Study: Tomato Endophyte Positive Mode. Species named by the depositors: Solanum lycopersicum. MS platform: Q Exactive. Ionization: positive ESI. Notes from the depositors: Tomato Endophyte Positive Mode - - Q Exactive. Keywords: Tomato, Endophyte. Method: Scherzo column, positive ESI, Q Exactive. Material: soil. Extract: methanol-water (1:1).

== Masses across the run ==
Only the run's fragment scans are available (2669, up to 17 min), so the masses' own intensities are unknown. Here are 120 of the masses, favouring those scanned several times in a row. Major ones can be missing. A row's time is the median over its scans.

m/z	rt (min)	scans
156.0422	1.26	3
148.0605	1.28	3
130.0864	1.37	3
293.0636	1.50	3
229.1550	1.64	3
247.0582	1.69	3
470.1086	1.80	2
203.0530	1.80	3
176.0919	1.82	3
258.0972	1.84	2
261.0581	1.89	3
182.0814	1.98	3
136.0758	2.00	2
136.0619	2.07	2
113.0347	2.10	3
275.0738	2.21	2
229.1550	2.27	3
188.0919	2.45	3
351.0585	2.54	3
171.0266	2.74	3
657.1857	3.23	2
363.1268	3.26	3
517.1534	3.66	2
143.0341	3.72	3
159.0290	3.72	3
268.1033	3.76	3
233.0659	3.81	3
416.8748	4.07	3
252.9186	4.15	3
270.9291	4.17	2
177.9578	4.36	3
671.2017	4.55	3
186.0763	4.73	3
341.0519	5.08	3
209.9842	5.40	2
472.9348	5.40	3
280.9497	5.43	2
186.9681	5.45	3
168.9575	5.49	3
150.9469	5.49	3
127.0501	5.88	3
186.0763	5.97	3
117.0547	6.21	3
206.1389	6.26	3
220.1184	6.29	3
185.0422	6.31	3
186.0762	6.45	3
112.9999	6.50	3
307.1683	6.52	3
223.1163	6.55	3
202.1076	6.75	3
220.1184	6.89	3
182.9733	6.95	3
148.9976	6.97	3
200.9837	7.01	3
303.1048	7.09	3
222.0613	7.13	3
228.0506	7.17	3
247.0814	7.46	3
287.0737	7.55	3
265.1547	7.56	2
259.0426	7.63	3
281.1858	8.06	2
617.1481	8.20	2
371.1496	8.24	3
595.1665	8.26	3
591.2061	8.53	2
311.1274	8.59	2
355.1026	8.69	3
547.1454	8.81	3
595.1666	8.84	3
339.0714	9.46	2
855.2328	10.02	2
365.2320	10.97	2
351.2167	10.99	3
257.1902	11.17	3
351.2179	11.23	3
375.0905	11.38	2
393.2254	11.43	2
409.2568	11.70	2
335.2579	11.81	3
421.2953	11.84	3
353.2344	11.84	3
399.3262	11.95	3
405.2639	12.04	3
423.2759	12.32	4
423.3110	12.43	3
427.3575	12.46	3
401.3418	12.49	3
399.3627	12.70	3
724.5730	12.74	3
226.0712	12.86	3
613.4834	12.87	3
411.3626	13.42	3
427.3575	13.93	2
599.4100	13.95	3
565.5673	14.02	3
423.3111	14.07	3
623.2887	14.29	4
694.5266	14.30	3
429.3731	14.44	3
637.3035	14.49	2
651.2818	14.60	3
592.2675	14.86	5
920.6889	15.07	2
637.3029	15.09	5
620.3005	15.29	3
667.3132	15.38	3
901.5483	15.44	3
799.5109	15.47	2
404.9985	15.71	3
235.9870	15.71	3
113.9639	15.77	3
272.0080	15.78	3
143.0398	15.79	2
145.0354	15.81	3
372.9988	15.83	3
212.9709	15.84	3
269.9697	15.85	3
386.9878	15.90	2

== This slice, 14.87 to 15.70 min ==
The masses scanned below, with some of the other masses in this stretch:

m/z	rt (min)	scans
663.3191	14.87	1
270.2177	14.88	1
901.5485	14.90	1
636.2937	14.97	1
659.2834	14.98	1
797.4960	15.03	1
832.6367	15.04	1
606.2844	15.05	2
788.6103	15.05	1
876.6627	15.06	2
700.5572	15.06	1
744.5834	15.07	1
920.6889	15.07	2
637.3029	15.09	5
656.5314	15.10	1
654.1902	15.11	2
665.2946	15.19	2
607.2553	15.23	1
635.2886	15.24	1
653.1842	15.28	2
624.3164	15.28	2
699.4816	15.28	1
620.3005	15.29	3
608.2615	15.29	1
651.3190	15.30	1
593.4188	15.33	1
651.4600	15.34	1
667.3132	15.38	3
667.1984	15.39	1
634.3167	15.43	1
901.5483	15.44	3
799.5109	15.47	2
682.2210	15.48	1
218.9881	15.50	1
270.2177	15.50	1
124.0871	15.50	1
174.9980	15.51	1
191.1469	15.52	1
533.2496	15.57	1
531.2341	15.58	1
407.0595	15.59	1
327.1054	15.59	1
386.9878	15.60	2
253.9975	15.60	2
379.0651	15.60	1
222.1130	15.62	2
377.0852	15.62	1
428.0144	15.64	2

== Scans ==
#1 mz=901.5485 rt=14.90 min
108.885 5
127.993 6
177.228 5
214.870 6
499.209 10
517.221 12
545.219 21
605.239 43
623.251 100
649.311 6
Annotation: Ion C55H73N4O7+, likely [M+H]+ of C55H72N4O7; structure open. (p = 0.94). Likely class: Tetrapyrroles and derivatives.
Possible structures for C55H72N4O7 [M+H]+ (probability):
C=CC1=C(C)C2=NC1=CC1=NC(=C(CC)C1=CO)C=c1[nH]c3c(c1C)C(=O)C(O)(C(=O)OC)C=3C1=NC(=C2)C(C)C1CCC(=O)OCC=C(C)CCCC(C)CCCC(C)CCCC(C)C 0.45
C=CC1=C(C)C2=NC1=CC1=NC(=CC3=NC4=C(C5=NC(=C2)C(C)C5CCC(=O)OCC=C(C)CCCC(C)CCCC(C)CCCC(C)C)C2(C(=O)OC)OOC2(O)C4=C3C)C(CC)=C1C 0.04
other 0.51
Peak assignments:
623.251 C35H35N4O7+
605.239 C35H33N4O6+
545.219 C33H29N4O4+
499.209 C29H29N3O5+•

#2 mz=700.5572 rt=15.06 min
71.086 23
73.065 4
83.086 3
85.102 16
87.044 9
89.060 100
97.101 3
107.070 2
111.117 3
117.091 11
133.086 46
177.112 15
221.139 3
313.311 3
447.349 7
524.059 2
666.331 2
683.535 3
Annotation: Ion C36H78NO11+, likely [M+NH4]+ of C36H74O11; structure open. (p = 0.95). Likely class: Organooxygen compounds.
Possible structures for C36H74O11 [M+NH4]+ (probability):
CCCCCCCCCCCCCCCCOCCOCCOCCOCCOCCOCCOCCOCCOCCOCCO 0.50
other 0.50
Peak assignments:
177.112 C8H17O4+
133.086 C6H13O3+
117.091 C6H13O2+
89.060 C4H9O2+
87.044 C4H7O2+
85.102 C6H13+
71.086 C5H11+

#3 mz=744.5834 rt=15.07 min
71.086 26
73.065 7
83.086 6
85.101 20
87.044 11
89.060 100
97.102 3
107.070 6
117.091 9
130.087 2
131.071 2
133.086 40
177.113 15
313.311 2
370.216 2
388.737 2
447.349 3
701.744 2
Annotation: Ion C38H82NO12+, likely [M+NH4]+ of C38H78O12; structure open. (p = 0.96).
Possible structures for C38H78O12 [M+NH4]+ (probability):
CCCCCCCCCCCCCCCCOCCOCCOCCOCCOCCOCCOCCOCCOCCOCCOCCO 0.44
other 0.56
Peak assignments:
177.113 C8H17O4+
133.086 C6H13O3+
117.091 C6H13O2+
107.070 C4H11O3+
89.060 C4H9O2+
87.044 C4H7O2+
85.101 C6H13+
83.086 C6H11+
73.065 C4H9O+
71.086 C5H11+

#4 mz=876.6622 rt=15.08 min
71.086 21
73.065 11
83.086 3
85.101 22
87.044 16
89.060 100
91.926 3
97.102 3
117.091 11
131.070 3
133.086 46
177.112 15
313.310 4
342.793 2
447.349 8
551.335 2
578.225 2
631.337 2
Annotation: [M+NH4]+ of C44H90O15; a weak lead is CCCCCCCCCCCCCCCCOCCOCCOCCOCCOCCOCCOCCOCCOCCOCCOCCOCCOCCOCCO or something close to it. (p = 0.52). Likely class: Organooxygen compounds.
Possible structures for C44H90O15 [M+NH4]+ (probability):
CCCCCCCCCCCCCCCCOCCOCCOCCOCCOCCOCCOCCOCCOCCOCCOCCOCCOCCOCCO 0.43
other 0.57
Peak assignments:
447.349 C28H47O4+
313.310 C20H41O2+
177.112 C8H17O4+
133.086 C6H13O3+
117.091 C6H13O2+
89.060 C4H9O2+
87.044 C4H7O2+
85.101 C6H13+
73.065 C4H9O+
71.086 C5H11+

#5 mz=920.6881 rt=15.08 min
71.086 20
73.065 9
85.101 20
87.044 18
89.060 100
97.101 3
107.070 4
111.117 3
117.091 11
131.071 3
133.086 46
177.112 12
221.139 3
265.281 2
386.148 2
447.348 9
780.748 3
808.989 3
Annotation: [M+NH4]+ of C46H94O16; a weak lead is CCCCCCCCCCCCCCCCOCCOCCOCCOCCOCCOCCOCCOCCOCCOCCOCCOCCOCCOCCOCCO or something close to it. (p = 0.51).
Possible structures for C46H94O16 [M+NH4]+ (probability):
CCCCCCCCCCCCCCCCOCCOCCOCCOCCOCCOCCOCCOCCOCCOCCOCCOCCOCCOCCOCCO 0.37
other 0.63
Peak assignments:
447.348 C28H47O4+
177.112 C8H17O4+
133.086 C6H13O3+
117.091 C6H13O2+
89.060 C4H9O2+
87.044 C4H7O2+
85.101 C6H13+
73.065 C4H9O+
71.086 C5H11+

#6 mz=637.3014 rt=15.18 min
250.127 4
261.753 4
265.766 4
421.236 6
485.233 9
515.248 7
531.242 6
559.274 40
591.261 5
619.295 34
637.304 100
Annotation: Ion C37H41N4O6+, likely [M+H]+ of C37H40N4O6; structure open. (p = 0.91). Likely class: Tetrapyrroles and derivatives.
Peak assignments:
637.304 C37H41N4O6+ precursor
619.295 C37H39N4O5+ (loss of H2O)
591.261 C35H35N4O5+ (loss of C2H6O)
531.242 C35H33NO4+•
515.248 C35H33NO3+•

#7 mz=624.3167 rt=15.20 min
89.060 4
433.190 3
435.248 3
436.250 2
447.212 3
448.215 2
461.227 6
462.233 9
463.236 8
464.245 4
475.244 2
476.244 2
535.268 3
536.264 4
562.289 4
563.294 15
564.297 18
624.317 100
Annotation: Precursor loses C2H4O2 to 564.297. Small ions: 89.060 C4H9O2+. Often a marker: 89.060 (polyethylene glycol unit); isomers are possible. Formula: undetermined. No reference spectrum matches.

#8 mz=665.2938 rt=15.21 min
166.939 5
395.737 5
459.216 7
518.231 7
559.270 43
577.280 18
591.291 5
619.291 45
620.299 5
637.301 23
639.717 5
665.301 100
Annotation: Precursor loses CO to 637.301, CH2O2 to 619.291. Ranked ion formulas (unconfirmed): C37H45O11+ 0.29. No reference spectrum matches.

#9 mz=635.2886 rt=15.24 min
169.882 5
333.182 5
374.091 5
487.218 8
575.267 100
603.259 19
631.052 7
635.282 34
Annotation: Ion C37H39N4O6+, likely [M+H]+ of C37H38N4O6; structure open. (p = 0.95). Likely class: Tetrapyrroles and derivatives.
Peak assignments:
635.282 C37H39N4O6+ precursor
603.259 C36H35N4O5+ (loss of CH4O)
575.267 C35H35N4O4+ (loss of C2H4O2)
487.218 C36H27N2+
333.182 C18H25N2O4+

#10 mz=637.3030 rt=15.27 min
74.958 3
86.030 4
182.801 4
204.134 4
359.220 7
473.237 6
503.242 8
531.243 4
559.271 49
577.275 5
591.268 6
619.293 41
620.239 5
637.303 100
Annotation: Ion formula probably C37H41N4O6+. (p = 0.78).
Peak assignments:
637.303 C37H41N4O6+ precursor
619.293 C37H39N4O5+ (loss of H2O)
559.271 C35H35N4O3+ (loss of C2H6O3)
473.237 C33H31NO2+•
359.220 C17H31N2O6+
204.134 C8H18N3O3+

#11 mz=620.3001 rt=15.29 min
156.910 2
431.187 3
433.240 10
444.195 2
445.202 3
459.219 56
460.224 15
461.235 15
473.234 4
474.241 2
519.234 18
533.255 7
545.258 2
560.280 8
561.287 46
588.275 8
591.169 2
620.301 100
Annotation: Precursor loses CH4O to 588.275, C2H4O2 to 560.280. Ranked ion formulas (unconfirmed): C39H42NO6+ 0.19. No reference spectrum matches.

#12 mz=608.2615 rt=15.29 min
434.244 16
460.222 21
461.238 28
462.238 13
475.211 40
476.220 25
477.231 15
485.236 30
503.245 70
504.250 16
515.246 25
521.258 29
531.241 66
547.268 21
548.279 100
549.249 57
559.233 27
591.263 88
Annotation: Precursor loses C5H8O4 to 476.220. Formula: undetermined. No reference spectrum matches.

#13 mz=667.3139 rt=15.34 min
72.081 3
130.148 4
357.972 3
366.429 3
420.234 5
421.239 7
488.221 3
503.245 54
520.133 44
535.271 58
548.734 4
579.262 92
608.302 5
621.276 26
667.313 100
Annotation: Ion C38H43N4O7+, likely [M+H]+ of C38H42N4O7; structure open. (p = 0.87). Likely class: Tetrapyrroles and derivatives. This scan alone may not settle the call.
Possible structures for C38H42N4O7 [M+H]+ (probability):
COC(=O)CCC1=C(C)c2cc3[nH]c(cc4nc(cc5[nH]c(cc1n2)c(C)c5CCC(=O)OC)C(CCC(=O)OC)=C4C)c(C)c3C(C)=O 0.22
C=Cc1c2[nH]c(c1C)C=C1N=C(C(=C(O)C(=O)OC)C3=NC(=CC4=NC(=C2)C(C)=C4CC)C(C)=C3C(=O)OC)C(CCC(=O)OCC)C1C 0.10
CCC1=C(C)C2=NC1=CC1=C(C)C3=C(O)C(C)(C(=O)OC)C(=C4NC(=CC5=NC(=C2)C(CC(=O)OC)=C5C)C(C)C4CCC(=O)OC)C3=N1 0.06
C=Cc1c(C)c2cc3nc(c4c5nc(cc6[nH]c(cc1[nH]2)c(C)c6CC)C(C)=C5C(=O)OC4(O)C(=O)OCC)C(CCC(=O)OCC)C3C 0.03
COC(=O)CCC1=C(C)C2=NC1=Cc1[nH]c(c(=C(C)O)c1C)=CC1=NC(=CC3=NC(=C2)C(C)=C3CCC(=O)OC)C(CCC(=O)OC)=C1C 0.03
other 0.56
Peak assignments:
667.313 C38H43N4O7+ precursor
579.262 C34H35N4O5+ (loss of C4H8O2)
535.271 C33H35N4O3+
420.234 C30H30NO+

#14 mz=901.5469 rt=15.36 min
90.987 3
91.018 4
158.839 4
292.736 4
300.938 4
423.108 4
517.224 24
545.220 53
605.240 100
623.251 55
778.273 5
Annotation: Ion C55H73N4O7+, likely [M+H]+ of C55H72N4O7; structure open. (p = 0.84).
Peak assignments:
623.251 C35H35N4O7+
605.240 C35H33N4O6+
545.220 C33H29N4O4+

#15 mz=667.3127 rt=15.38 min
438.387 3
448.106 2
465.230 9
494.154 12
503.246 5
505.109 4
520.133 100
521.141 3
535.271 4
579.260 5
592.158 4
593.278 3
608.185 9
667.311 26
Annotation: Composition C38H43N4O7+; not identified further. This scan alone may not settle the call.

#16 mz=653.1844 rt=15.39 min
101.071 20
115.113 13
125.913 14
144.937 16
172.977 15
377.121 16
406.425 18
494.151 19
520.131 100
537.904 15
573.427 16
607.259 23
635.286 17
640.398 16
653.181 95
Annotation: Small ions: 115.113 C7H15O+, 101.071 C4H9N2O+. Formula: undetermined. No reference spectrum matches.

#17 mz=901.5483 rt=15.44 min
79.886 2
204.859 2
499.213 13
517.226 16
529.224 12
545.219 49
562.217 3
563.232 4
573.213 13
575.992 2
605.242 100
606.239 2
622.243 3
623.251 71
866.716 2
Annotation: Ion C55H73N4O7+, likely [M+H]+ of C55H72N4O7; structure open. (p = 0.86).
Peak assignments:
623.251 C35H35N4O7+
605.242 C35H33N4O6+
573.213 C34H29N4O5+
545.219 C33H29N4O4+

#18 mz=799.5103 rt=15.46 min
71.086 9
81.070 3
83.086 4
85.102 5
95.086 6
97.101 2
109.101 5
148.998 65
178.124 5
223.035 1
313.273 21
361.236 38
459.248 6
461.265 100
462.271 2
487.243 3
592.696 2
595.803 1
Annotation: Small ions: 95.086 C7H11+, 71.086 C5H11+. Formula: undetermined. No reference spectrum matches.

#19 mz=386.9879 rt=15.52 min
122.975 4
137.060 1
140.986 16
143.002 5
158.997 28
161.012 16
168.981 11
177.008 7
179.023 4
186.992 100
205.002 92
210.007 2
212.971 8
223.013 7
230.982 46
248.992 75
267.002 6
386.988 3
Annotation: Likely metal adduct ion. (p = 0.82)

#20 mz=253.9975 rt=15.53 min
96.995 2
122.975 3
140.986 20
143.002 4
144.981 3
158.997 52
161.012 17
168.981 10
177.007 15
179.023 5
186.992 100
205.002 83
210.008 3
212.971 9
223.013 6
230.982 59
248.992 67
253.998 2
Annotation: Likely metal adduct ion. (p = 0.85)

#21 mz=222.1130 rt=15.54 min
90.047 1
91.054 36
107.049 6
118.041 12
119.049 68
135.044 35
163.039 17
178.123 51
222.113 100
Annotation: Composition C12H16NO3+; not identified further. (p = 1.00).
Peak assignments:
222.113 C12H16NO3+ precursor
178.123 C11H16NO+ (loss of CO2)
163.039 C9H7O3+ (loss of C3H9N)
135.044 C8H7O2+ (loss of C4H9NO)
119.049 C8H7O+
118.041 C8H6O+•
107.049 C7H7O+
91.054 C7H7+

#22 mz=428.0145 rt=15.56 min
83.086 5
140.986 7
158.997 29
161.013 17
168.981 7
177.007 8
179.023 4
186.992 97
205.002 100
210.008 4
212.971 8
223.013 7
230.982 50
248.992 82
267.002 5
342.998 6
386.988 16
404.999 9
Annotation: Small ions: 83.086 C6H11+. Ranked ion formulas (unconfirmed): C12H16NO12P2+ 0.24. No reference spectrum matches.

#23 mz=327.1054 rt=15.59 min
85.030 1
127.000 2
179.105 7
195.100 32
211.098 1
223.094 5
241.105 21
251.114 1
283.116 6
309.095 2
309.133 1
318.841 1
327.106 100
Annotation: Ion C13H20NaO8+, likely [M+Na]+ of C13H20O8; structure open. (p = 0.99). Likely class: Carboxylic acids and derivatives.
Peak assignments:
327.106 C13H20NaO8+ precursor
309.095 C13H18NaO7+ (loss of H2O)
283.116 C12H20NaO6+ (loss of CO2)
241.105 C10H18NaO5+ (loss of C3H2O3)
223.094 C10H16NaO4+
195.100 C9H16NaO3+
179.105 C9H16NaO2+
127.000 C3H4NaO4+

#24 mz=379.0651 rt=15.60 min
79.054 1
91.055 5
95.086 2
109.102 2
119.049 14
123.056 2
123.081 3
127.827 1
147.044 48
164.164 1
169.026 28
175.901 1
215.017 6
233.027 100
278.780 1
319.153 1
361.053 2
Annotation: [M+Na]+ of C15H16O10: Coumaroyl + C6H9O8, O=C(C=Cc1ccc(O)cc1)OC(C(=O)O)C(O)C(O)C(O)C(=O)O, or an isomer much like it. (p = 0.91).
Possible structures for C15H16O10 [M+Na]+ (probability):
Coumaroyl + C6H9O8, O=C(C=Cc1ccc(O)cc1)OC(C(=O)O)C(O)C(O)C(O)C(=O)O 0.33
other 0.67
Peak assignments:
233.027 C6H10NaO8+
215.017 C6H8NaO7+
169.026 C9H6NaO2+
147.044 C9H7O2+
119.049 C8H7O+
91.055 C7H7+

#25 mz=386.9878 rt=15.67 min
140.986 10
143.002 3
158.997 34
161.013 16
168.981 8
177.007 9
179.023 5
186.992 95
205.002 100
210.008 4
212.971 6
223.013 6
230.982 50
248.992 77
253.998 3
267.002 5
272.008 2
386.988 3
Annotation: Likely metal adduct ion. (p = 0.82)

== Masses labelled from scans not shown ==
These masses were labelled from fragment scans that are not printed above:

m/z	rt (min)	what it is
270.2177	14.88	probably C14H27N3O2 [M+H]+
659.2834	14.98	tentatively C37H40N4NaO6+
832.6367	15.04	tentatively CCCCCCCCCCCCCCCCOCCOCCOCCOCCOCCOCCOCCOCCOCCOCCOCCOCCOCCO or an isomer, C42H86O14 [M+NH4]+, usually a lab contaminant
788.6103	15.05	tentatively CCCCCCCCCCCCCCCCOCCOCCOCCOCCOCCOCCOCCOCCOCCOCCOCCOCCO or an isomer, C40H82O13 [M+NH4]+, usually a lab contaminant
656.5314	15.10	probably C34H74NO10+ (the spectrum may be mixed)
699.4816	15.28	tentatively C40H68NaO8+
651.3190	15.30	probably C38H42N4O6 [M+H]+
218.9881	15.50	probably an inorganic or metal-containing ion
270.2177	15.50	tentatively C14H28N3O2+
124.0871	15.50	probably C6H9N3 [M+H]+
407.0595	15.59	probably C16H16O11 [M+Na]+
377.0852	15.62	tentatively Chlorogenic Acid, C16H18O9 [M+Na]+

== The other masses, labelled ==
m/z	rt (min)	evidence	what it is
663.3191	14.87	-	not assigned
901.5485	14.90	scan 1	probably C55H72N4O7 [M+H]+
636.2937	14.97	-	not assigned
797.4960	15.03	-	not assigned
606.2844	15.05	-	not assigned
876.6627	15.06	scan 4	tentatively CCCCCCCCCCCCCCCCOCCOCCOCCOCCOCCOCCOCCOCCOCCOCCOCCOCCOCCOCCO or an isomer, C44H90O15 [M+NH4]+, usually a lab contaminant
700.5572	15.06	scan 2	probably C36H74O11 [M+NH4]+
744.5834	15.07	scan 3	probably C38H78O12 [M+NH4]+
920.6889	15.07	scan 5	tentatively CCCCCCCCCCCCCCCCOCCOCCOCCOCCOCCOCCOCCOCCOCCOCCOCCOCCOCCOCCOCCO or an isomer, C46H94O16 [M+NH4]+, usually a lab contaminant
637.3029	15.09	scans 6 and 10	probably C37H40N4O6 [M+H]+
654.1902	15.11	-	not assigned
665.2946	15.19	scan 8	not assigned
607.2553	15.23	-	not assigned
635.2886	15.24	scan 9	probably C37H38N4O6 [M+H]+
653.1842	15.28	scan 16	not assigned
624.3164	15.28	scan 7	not assigned
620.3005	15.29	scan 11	not assigned
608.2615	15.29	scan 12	not assigned
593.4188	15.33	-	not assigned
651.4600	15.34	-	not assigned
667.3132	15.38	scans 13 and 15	probably C38H42N4O7 [M+H]+
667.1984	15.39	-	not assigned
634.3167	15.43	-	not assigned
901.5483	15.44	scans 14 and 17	probably C55H72N4O7 [M+H]+
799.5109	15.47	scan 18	not assigned
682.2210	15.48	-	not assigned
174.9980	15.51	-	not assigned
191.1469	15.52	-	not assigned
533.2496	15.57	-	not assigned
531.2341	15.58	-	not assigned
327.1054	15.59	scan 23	probably C13H20O8 [M+Na]+
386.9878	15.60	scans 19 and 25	probably a metal adduct ion
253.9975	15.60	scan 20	probably a metal adduct ion
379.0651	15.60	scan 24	Coumaroyl + C6H9O8 or an isomer, C15H16O10 [M+Na]+
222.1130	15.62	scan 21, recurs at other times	C12H16NO3+ (perhaps background, or a peak's tail)
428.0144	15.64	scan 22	not assigned